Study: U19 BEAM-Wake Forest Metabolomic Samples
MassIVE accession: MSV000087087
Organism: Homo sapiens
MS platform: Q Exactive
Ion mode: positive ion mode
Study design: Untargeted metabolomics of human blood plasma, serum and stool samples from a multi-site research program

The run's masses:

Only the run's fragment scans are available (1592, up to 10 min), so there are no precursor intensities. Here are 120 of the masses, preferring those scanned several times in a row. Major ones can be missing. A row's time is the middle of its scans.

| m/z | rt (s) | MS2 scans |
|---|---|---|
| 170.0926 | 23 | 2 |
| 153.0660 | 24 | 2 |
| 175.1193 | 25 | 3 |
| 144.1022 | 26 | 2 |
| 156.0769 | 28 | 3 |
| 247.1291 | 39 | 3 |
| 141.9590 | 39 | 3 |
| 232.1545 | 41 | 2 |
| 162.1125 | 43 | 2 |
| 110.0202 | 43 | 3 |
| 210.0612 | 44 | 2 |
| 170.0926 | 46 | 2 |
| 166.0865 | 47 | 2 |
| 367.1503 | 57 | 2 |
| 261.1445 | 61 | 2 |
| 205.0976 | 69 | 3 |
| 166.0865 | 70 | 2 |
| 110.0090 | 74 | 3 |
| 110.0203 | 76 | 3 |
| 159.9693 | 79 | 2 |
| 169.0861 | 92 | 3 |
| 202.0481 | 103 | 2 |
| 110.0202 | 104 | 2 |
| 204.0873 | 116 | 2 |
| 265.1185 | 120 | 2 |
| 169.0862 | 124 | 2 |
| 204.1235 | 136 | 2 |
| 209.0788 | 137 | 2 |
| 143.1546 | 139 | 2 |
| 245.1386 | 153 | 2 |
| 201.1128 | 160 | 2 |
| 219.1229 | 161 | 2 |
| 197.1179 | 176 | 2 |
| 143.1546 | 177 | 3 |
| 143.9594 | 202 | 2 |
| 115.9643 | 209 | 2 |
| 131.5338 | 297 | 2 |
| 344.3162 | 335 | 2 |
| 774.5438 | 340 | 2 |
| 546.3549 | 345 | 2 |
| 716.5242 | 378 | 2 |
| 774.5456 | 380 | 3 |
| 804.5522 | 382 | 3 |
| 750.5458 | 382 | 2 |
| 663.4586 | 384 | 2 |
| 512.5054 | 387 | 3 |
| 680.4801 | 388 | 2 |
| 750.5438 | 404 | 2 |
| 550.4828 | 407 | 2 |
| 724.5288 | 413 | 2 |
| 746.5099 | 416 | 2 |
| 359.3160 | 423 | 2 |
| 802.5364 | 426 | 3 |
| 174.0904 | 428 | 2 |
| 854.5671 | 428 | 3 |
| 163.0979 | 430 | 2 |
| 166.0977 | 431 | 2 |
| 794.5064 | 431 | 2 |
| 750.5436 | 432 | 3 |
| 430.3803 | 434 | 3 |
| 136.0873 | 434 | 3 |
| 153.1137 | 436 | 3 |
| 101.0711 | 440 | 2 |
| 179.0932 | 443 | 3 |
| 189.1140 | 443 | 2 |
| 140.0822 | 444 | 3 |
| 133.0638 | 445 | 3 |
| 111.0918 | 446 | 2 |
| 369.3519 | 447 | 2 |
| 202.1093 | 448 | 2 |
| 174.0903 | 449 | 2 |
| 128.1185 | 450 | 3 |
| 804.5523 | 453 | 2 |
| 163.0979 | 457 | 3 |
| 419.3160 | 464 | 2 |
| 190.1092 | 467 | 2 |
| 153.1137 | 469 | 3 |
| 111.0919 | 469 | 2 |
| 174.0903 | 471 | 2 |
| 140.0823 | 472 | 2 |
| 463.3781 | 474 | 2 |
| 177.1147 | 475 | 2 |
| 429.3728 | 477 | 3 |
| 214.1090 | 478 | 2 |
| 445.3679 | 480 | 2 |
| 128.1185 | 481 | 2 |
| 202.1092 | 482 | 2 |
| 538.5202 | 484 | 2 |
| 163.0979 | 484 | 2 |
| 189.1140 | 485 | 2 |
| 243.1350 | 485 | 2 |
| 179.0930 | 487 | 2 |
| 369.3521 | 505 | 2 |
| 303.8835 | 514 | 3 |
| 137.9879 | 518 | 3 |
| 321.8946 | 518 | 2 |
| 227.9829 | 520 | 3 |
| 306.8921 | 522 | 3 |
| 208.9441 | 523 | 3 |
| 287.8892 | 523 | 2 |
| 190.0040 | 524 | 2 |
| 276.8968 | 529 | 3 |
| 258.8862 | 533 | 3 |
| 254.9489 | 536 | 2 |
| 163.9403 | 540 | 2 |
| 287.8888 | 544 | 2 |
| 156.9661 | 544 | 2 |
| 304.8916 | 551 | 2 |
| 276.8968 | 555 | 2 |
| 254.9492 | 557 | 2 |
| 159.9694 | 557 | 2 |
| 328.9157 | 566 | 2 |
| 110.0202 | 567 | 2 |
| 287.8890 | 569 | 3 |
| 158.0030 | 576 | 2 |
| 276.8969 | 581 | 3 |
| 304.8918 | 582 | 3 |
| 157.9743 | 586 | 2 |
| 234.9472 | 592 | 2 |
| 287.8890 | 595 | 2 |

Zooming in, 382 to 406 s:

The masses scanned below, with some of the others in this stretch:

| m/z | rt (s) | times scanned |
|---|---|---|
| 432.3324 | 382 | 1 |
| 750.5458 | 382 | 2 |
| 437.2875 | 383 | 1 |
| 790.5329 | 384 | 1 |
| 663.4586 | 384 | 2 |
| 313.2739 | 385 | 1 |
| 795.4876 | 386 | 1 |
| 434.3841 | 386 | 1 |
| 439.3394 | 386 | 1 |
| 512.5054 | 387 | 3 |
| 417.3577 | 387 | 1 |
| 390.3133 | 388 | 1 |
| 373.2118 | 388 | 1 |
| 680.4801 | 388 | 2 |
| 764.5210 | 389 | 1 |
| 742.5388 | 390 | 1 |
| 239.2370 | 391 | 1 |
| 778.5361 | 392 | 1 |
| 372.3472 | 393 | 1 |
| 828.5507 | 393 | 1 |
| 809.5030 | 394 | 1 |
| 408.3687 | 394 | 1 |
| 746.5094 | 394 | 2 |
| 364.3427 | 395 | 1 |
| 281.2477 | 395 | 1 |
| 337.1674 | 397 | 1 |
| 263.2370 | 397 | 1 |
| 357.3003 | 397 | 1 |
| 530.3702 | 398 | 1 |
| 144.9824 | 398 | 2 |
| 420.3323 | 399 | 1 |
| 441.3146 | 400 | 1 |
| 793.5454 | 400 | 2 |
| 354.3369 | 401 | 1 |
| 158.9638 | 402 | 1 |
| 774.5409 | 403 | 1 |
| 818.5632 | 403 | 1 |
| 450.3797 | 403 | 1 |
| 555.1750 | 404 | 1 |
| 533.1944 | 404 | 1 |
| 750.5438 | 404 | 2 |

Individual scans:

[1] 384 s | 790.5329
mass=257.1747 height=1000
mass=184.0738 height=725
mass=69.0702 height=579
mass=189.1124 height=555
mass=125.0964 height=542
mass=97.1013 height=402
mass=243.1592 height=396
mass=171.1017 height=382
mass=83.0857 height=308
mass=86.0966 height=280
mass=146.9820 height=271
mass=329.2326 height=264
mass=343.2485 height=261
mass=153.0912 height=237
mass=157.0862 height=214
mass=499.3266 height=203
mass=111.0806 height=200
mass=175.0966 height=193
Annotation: Small ions: 171.1017 C9H15O3+, 157.0862 C8H13O3+, 153.0912 C9H13O2+, 125.0964 C8H13O+, 111.0806 C7H11O+, 97.1013 C7H13+, 86.0966 C5H12N+, 83.0857 C6H11+, 69.0702 C5H9+.

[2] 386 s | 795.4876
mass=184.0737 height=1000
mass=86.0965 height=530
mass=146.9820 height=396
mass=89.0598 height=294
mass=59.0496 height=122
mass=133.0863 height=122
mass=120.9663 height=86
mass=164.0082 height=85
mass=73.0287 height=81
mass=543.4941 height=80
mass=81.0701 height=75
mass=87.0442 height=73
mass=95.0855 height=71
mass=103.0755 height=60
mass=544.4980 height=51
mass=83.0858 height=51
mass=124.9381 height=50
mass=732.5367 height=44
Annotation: Small ions: 133.0863 C6H13O3+, 103.0755 C5H11O2+, 95.0855 C7H11+, 89.0598 C4H9O2+, 87.0442 C4H7O2+, 86.0965 C5H12N+, 83.0858 C6H11+, 81.0701 C6H9+, 73.0287 C3H5O2+, 59.0496 C3H7O+. Possible markers: 89.0598 (polyethylene glycol unit).

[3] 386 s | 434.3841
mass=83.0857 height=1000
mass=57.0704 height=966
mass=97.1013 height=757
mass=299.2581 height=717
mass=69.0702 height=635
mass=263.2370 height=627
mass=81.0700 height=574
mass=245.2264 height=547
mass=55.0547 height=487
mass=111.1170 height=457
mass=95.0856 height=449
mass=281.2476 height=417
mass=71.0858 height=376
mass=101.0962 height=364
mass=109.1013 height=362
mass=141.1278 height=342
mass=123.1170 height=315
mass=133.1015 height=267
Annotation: Ion formula probably C24H52NO5+. This ion alone may not settle the call.
Peak formulas, by exact mass:
- 55.0547 C4H7+
- 57.0704 C4H9+
- 69.0702 C5H9+
- 71.0858 C5H11+
- 81.0700 C6H9+
- 83.0857 C6H11+
- 95.0856 C7H11+
- 97.1013 C7H13+
- 101.0962 C6H13O+
- 109.1013 C8H13+
- 111.1170 C8H15+
- 123.1170 C9H15+
- 133.1015 C10H13+
- 141.1278 C9H17O+

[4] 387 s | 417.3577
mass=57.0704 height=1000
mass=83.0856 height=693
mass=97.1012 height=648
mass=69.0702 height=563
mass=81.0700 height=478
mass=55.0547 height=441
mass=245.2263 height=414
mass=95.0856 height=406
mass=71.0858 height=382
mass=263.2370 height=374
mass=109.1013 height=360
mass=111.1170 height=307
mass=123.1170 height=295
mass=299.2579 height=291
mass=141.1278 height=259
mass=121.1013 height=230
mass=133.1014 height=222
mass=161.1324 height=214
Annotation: Ion formula probably C24H49O5+. This ion alone may not settle the call.
Peak formulas, by exact mass:
- 55.0547 C4H7+
- 57.0704 C4H9+
- 69.0702 C5H9+
- 71.0858 C5H11+
- 81.0700 C6H9+
- 83.0856 C6H11+
- 95.0856 C7H11+
- 97.1012 C7H13+
- 109.1013 C8H13+
- 111.1170 C8H15+
- 121.1013 C9H13+
- 123.1170 C9H15+
- 133.1014 C10H13+
- 141.1278 C9H17O+
- 161.1324 C12H17+
- 299.2579 C18H35O3+

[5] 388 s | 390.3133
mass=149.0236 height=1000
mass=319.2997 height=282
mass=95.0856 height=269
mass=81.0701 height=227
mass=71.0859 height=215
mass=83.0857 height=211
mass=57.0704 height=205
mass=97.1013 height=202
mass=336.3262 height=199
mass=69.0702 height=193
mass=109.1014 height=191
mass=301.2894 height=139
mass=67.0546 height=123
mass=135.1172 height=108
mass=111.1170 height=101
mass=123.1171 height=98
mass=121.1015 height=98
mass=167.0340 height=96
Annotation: Small ions: 135.1172 C10H15+, 123.1171 C9H15+, 121.1015 C9H13+, 111.1170 C8H15+, 109.1014 C8H13+, 97.1013 C7H13+, 95.0856 C7H11+, 83.0857 C6H11+, 81.0701 C6H9+, 71.0859 C5H11+, 69.0702 C5H9+, 67.0546 C5H7+, 57.0704 C4H9+.

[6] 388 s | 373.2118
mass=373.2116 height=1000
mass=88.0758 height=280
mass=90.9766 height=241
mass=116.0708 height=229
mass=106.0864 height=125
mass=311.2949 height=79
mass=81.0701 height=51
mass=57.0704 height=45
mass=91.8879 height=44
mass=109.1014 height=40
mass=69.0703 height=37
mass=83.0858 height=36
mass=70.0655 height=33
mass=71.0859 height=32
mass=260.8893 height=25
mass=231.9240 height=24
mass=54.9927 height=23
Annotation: Small ions: 116.0708 C5H10NO2+, 109.1014 C8H13+, 106.0864 C4H12NO2+, 88.0758 C4H10NO+, 83.0858 C6H11+, 81.0701 C6H9+, 71.0859 C5H11+, 70.0655 C4H8N+, 69.0703 C5H9+, 57.0704 C4H9+.

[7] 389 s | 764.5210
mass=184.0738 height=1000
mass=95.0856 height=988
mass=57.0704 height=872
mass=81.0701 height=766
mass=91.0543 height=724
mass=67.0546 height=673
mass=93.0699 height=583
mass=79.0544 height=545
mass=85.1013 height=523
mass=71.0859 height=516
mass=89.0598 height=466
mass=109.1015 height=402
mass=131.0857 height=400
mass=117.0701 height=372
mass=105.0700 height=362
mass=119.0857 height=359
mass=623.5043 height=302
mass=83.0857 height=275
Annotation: Composition C43H75NO8P+; not identified further. Class: Glycerophospholipids.
Peak formulas, by exact mass:
- 57.0704 C4H9+
- 67.0546 C5H7+
- 71.0859 C5H11+
- 79.0544 C6H7+
- 81.0701 C6H9+
- 83.0857 C6H11+
- 85.1013 C6H13+
- 91.0543 C7H7+
- 93.0699 C7H9+
- 95.0856 C7H11+
- 105.0700 C8H9+
- 109.1015 C8H13+
- 117.0701 C9H9+
- 119.0857 C9H11+
- 131.0857 C10H11+
- 184.0738 C5H15NO4P+
- 623.5043 C41H67O4+

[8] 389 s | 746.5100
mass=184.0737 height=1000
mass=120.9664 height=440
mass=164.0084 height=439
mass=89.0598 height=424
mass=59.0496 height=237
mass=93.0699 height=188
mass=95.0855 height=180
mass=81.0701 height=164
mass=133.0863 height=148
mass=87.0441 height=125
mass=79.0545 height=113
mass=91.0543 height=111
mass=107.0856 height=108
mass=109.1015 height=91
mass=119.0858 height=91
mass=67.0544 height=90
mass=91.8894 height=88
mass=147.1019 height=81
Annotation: Precursor ion composition C43H73NO7P+; no structure assigned.
Peak formulas, by exact mass:
- 59.0496 C3H7O+
- 67.0544 C5H7+
- 79.0545 C6H7+
- 81.0701 C6H9+
- 87.0441 C4H7O2+
- 91.0543 C7H7+
- 93.0699 C7H9+
- 95.0855 C7H11+
- 107.0856 C8H11+
- 109.1015 C8H13+
- 119.0858 C9H11+
- 147.1019 C7H15O3+
- 184.0737 C5H15NO4P+

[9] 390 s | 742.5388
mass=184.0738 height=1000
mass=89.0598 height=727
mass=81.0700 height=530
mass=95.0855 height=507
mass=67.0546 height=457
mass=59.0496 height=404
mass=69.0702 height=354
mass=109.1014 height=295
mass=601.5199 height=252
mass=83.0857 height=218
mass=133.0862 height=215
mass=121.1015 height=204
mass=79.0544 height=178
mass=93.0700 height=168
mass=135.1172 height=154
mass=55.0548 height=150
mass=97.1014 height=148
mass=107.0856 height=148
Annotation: Ion formula probably C41H77NO8P+. Class: Glycerophospholipids.
Peak formulas, by exact mass:
- 55.0548 C4H7+
- 59.0496 C3H7O+
- 67.0546 C5H7+
- 69.0702 C5H9+
- 79.0544 C6H7+
- 81.0700 C6H9+
- 83.0857 C6H11+
- 93.0700 C7H9+
- 95.0855 C7H11+
- 97.1014 C7H13+
- 107.0856 C8H11+
- 109.1014 C8H13+
- 121.1015 C9H13+
- 135.1172 C10H15+
- 184.0738 C5H15NO4P+
- 601.5199 C39H69O4+

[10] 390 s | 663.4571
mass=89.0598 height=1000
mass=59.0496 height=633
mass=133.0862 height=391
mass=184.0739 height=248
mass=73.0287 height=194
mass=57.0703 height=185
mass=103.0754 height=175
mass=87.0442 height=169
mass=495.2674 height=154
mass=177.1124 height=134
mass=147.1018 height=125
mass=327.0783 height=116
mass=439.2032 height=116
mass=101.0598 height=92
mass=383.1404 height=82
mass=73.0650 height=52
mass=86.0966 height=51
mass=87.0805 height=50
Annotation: Small ions: 147.1018 C7H15O3+, 133.0862 C6H13O3+, 103.0754 C5H11O2+, 101.0598 C5H9O2+, 89.0598 C4H9O2+, 87.0442 C4H7O2+, 86.0966 C5H12N+, 73.0650 C4H9O+, 73.0287 C3H5O2+, 59.0496 C3H7O+, 57.0703 C4H9+. Possible markers: 133.0862 (polyethylene glycol unit), 89.0598 (polyethylene glycol unit).

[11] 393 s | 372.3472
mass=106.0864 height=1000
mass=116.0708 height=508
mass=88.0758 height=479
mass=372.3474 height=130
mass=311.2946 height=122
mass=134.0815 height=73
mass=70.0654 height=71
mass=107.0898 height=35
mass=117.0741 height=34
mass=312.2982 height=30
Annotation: [M+H]+ of C22H45NO3; probably N,N-bis(2-hydroxyethyl)octadecanamide, CCCCCCCCCCCCCCCCCC(=O)N(CCO)CCO or a near isomer. Class: Fatty Acyls.
Peak formulas, by exact mass:
- 70.0654 C4H8N+
- 88.0758 C4H10NO+
- 106.0864 C4H12NO2+
- 116.0708 C5H10NO2+
- 134.0815 C5H12NO3+
- 311.2946 C20H39O2+ loss of C2H7NO
- 372.3474 precursor

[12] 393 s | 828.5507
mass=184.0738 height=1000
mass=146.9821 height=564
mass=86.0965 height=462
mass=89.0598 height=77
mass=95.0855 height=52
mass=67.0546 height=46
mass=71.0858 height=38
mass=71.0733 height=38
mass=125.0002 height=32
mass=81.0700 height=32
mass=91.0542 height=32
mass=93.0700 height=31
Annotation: Ion formula probably C46H80NNaO8P+.
Peak formulas, by exact mass:
- 67.0546 C5H7+
- 86.0965 C5H12N+
- 95.0855 C7H11+
- 146.9821 C2H5NaO4P+

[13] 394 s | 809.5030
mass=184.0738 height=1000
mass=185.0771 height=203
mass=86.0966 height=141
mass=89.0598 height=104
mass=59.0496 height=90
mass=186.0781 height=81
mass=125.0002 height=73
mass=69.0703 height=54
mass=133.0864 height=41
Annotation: Small ions: 89.0598 C4H9O2+, 86.0966 C5H12N+, 69.0703 C5H9+, 59.0496 C3H7O+.

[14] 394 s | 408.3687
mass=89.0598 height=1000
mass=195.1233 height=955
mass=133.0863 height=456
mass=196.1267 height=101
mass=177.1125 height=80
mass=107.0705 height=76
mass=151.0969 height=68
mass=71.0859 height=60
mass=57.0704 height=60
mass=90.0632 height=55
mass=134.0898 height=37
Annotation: Tentatively 2-[2-[2-(2-tetradecoxyethoxy)ethoxy]ethoxy]ethanol, CCCCCCCCCCCCCCOCCOCCOCCOCCO or a related isomer (C22H46O5, [M+NH4]+). Class: Organooxygen compounds.
Peak formulas, by exact mass:
- 57.0704 C4H9+
- 71.0859 C5H11+
- 107.0705 C4H11O3+
- 151.0969 C6H15O4+
- 195.1233 C8H19O5+

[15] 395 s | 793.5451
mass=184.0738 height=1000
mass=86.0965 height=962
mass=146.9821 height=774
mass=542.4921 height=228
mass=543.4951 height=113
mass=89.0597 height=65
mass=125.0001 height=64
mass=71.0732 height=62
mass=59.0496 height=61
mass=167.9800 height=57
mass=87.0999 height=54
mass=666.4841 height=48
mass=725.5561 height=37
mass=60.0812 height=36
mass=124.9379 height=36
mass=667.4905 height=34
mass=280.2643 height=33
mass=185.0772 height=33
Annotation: Small ions: 89.0597 C4H9O2+, 86.0965 C5H12N+, 59.0496 C3H7O+.

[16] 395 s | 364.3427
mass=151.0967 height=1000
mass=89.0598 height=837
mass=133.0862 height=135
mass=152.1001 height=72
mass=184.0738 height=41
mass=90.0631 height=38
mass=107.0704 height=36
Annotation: Tentatively 2-[2-(2-tetradecoxyethoxy)ethoxy]ethanol, CCCCCCCCCCCCCCOCCOCCOCCO or a related isomer (C20H42O4, [M+NH4]+). Class: Organooxygen compounds.
Peak formulas, by exact mass:
- 151.0967 C6H15O4+

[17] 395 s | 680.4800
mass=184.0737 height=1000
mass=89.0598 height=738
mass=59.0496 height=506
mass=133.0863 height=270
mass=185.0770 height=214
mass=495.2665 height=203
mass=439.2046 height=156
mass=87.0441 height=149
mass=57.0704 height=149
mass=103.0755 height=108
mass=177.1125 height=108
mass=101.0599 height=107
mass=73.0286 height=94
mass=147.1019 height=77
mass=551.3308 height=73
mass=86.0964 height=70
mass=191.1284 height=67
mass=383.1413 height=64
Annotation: Ion formula probably C42H67NO4P+. The call may need more than this one scan.
Peak formulas, by exact mass:
- 57.0704 C4H9+
- 59.0496 C3H7O+
- 184.0737 C5H15NO4P+
- 383.1413 C22H24O4P+
- 439.2046 C26H32O4P+
- 495.2665 C30H40O4P+
- 551.3308 C34H48O4P+

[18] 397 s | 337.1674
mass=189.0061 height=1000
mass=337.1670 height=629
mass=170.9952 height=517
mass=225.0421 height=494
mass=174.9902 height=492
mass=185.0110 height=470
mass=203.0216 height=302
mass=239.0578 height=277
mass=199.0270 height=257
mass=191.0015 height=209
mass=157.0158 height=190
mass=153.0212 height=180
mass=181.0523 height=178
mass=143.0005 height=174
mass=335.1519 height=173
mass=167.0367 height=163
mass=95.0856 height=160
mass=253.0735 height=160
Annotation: Reads as metal adduct ion.

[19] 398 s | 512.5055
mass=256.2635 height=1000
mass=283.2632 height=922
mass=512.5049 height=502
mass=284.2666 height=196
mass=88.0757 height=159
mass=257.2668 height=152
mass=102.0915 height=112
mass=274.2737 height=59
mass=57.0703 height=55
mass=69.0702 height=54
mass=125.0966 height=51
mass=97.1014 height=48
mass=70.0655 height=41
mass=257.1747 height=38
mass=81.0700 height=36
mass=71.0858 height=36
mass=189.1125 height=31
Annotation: Ion formula probably C32H66NO3+. This scan alone may not settle the call.
Peak formulas, by exact mass:
- 57.0703 C4H9+
- 69.0702 C5H9+
- 70.0655 C4H8N+
- 88.0757 C4H10NO+
- 97.1014 C7H13+
- 102.0915 C5H12NO+
- 125.0966 C8H13O+
- 256.2635 C16H34NO+
- 274.2737 C16H36NO2+
- 283.2632 C18H35O2+
- 512.5049 precursor

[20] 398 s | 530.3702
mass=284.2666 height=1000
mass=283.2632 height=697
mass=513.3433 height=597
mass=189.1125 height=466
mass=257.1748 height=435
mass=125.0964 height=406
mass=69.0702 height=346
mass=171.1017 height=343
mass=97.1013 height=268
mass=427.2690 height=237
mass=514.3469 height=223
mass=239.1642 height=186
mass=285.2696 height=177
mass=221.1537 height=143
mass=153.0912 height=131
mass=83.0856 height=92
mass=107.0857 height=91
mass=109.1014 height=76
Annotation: Losses from the precursor: NH3 to 513.3433. Small ions: 171.1017 C9H15O3+, 153.0912 C9H13O2+, 125.0964 C8H13O+, 109.1014 C8H13+, 107.0857 C8H11+, 97.1013 C7H13+, 83.0856 C6H11+, 69.0702 C5H9+.

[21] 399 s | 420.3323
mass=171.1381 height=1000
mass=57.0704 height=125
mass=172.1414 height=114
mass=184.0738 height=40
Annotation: Likely Triethylene glycol bis(2-ethylhexanoate), CCCCC(CC)C(=O)OCCOCCOCCOC(=O)C(CC)CCCC (C22H42O6, [M+NH4]+).
Peak formulas, by exact mass:
- 57.0704 C4H9+ (piece *CCCC)
- 171.1381 C10H19O2+ (piece *CCOC(=O)C(CC)CCCC)
Structure candidates for C22H42O6 [M+NH4]+, most likely first:
- 86% Triethylene glycol bis(2-ethylhexanoate), CCCCC(CC)C(=O)OCCOCCOCCOC(=O)C(CC)CCCC
- 14% something else

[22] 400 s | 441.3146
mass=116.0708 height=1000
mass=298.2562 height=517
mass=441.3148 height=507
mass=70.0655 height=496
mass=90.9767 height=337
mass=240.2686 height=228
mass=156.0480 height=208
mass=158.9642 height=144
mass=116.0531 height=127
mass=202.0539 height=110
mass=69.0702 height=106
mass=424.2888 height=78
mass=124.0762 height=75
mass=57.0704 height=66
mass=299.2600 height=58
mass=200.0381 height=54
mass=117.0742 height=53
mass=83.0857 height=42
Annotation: Level 4: C24H44N2O3S | [M+H]+.
Peak formulas, by exact mass:
- 57.0704 C4H9+
- 69.0702 C5H9+
- 70.0655 C4H8N+
- 83.0857 C6H11+
- 116.0531 C5H10NS+
- 116.0708 C5H10NO2+
- 124.0762 C7H10NO+
- 156.0480 C7H10NOS+
- 200.0381 C8H10NO3S+
- 202.0539 C8H12NO3S+
- 240.2686 C16H34N+
- 298.2562 C18H36NS+
- 424.2888 C24H42NO3S+ loss of NH3
- 441.3148 precursor

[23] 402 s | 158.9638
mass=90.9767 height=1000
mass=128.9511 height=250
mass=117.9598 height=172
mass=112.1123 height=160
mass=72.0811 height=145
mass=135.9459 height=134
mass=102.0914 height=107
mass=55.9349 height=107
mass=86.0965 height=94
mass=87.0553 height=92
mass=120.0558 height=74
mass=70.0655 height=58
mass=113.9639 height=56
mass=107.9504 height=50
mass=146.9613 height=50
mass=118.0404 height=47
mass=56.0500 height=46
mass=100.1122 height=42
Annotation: Reads as salt cluster ion.

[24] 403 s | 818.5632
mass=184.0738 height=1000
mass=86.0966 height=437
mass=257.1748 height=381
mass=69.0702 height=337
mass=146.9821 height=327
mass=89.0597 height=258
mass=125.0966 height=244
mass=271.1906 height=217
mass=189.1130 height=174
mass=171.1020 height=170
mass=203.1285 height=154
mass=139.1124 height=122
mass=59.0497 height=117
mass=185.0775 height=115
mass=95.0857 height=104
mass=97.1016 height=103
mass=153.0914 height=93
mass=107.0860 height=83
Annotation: Small ions: 171.1020 C9H15O3+, 153.0914 C9H13O2+, 139.1124 C9H15O+, 125.0966 C8H13O+, 107.0860 C8H11+, 97.1016 C7H13+, 95.0857 C7H11+, 89.0597 C4H9O2+, 86.0966 C5H12N+, 69.0702 C5H9+, 59.0497 C3H7O+. Possible markers: 89.0597 (polyethylene glycol unit).

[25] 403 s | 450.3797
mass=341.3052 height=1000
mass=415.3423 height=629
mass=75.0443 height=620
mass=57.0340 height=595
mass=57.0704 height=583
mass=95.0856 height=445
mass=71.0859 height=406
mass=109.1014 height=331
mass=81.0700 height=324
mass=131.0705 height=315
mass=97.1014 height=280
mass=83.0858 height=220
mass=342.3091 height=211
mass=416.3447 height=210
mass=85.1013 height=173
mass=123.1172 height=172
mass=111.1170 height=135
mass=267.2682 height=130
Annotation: Tentatively 3-(2,3-Dihydroxypropoxy)-2-hydroxypropyl stearate, CCCCCCCCCCCCCCCCCC(=O)OCC(O)COCC(O)CO or a related isomer (C24H48O6, [M+NH4]+). Class: Glycerolipids.
Peak formulas, by exact mass:
- 57.0340 C3H5O+
- 57.0704 C4H9+
- 71.0859 C5H11+
- 75.0443 C3H7O2+
- 81.0700 C6H9+
- 83.0858 C6H11+
- 85.1013 C6H13+
- 95.0856 C7H11+
- 97.1014 C7H13+
- 109.1014 C8H13+
- 111.1170 C8H15+
- 123.1172 C9H15+
- 131.0705 C6H11O3+
- 341.3052 C21H41O3+
- 415.3423 C24H47O5+ loss of H2O + NH3

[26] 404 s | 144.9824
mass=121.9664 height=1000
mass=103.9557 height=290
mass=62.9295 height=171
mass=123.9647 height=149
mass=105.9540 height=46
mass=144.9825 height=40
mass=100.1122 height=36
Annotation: Reads as inorganic or metal-containing ion.

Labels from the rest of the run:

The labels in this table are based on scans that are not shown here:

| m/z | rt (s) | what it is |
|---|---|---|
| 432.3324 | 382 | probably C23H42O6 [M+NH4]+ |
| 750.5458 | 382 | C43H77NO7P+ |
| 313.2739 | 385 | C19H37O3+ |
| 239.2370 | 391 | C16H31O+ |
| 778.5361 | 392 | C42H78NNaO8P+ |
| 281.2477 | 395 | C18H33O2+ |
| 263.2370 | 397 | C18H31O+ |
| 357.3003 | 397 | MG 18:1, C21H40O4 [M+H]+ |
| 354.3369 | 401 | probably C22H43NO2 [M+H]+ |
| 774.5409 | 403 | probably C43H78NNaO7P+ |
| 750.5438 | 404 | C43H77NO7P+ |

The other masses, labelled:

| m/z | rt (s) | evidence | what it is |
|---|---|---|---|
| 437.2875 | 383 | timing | probably [M+Na]+ of the molecule that gives 432.3324 (C23H42O6) |
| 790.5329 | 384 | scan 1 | no label |
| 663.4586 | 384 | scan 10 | no label |
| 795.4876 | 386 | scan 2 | no label |
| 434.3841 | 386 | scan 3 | tentatively C24H52NO5+ |
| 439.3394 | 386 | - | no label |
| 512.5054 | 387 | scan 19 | tentatively C32H66NO3+ |
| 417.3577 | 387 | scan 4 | tentatively C24H49O5+ |
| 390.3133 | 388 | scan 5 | no label |
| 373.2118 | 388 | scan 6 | no label |
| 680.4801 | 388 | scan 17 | tentatively C42H67NO4P+ |
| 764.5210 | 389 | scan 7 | C43H75NO8P+ |
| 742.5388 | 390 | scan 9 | tentatively C41H77NO8P+ |
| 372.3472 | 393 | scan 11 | likely N,N-bis(2-hydroxyethyl)octadecanamide or an isomer, C22H45NO3 [M+H]+, usually a lab contaminant |
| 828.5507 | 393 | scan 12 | tentatively C46H80NNaO8P+ |
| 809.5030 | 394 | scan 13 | no label |
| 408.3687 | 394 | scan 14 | tentatively 2-[2-[2-(2-tetradecoxyethoxy)ethoxy]ethoxy]ethanol or an isomer, C22H46O5 [M+NH4]+, usually a lab contaminant |
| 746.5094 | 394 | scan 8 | C43H73NO7P+ |
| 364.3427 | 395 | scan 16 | tentatively 2-[2-(2-tetradecoxyethoxy)ethoxy]ethanol or an isomer, C20H42O4 [M+NH4]+, usually a lab contaminant |
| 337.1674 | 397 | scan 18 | probably a metal adduct ion |
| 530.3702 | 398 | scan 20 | no label |
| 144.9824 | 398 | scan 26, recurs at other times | probably an inorganic or metal-containing ion (perhaps background, or a peak's tail) |
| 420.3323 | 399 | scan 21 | likely Triethylene glycol bis(2-ethylhexanoate), C22H42O6 [M+NH4]+, usually a lab contaminant |
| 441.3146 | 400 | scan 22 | probably C24H44N2O3S [M+H]+ |
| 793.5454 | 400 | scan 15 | no label |
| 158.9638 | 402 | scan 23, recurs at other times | probably a salt cluster ion (perhaps background, or a peak's tail) |
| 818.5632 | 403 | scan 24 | no label |
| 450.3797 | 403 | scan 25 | tentatively 3-(2,3-Dihydroxypropoxy)-2-hydroxypropyl stearate or an isomer, C24H48O6 [M+NH4]+, usually a lab contaminant |
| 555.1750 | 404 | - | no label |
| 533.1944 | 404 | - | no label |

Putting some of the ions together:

- At 382 s, 2 masses probably come from one molecule, C23H42O6: 432.3324 [M+NH4]+ and 437.2875 [M+Na]+.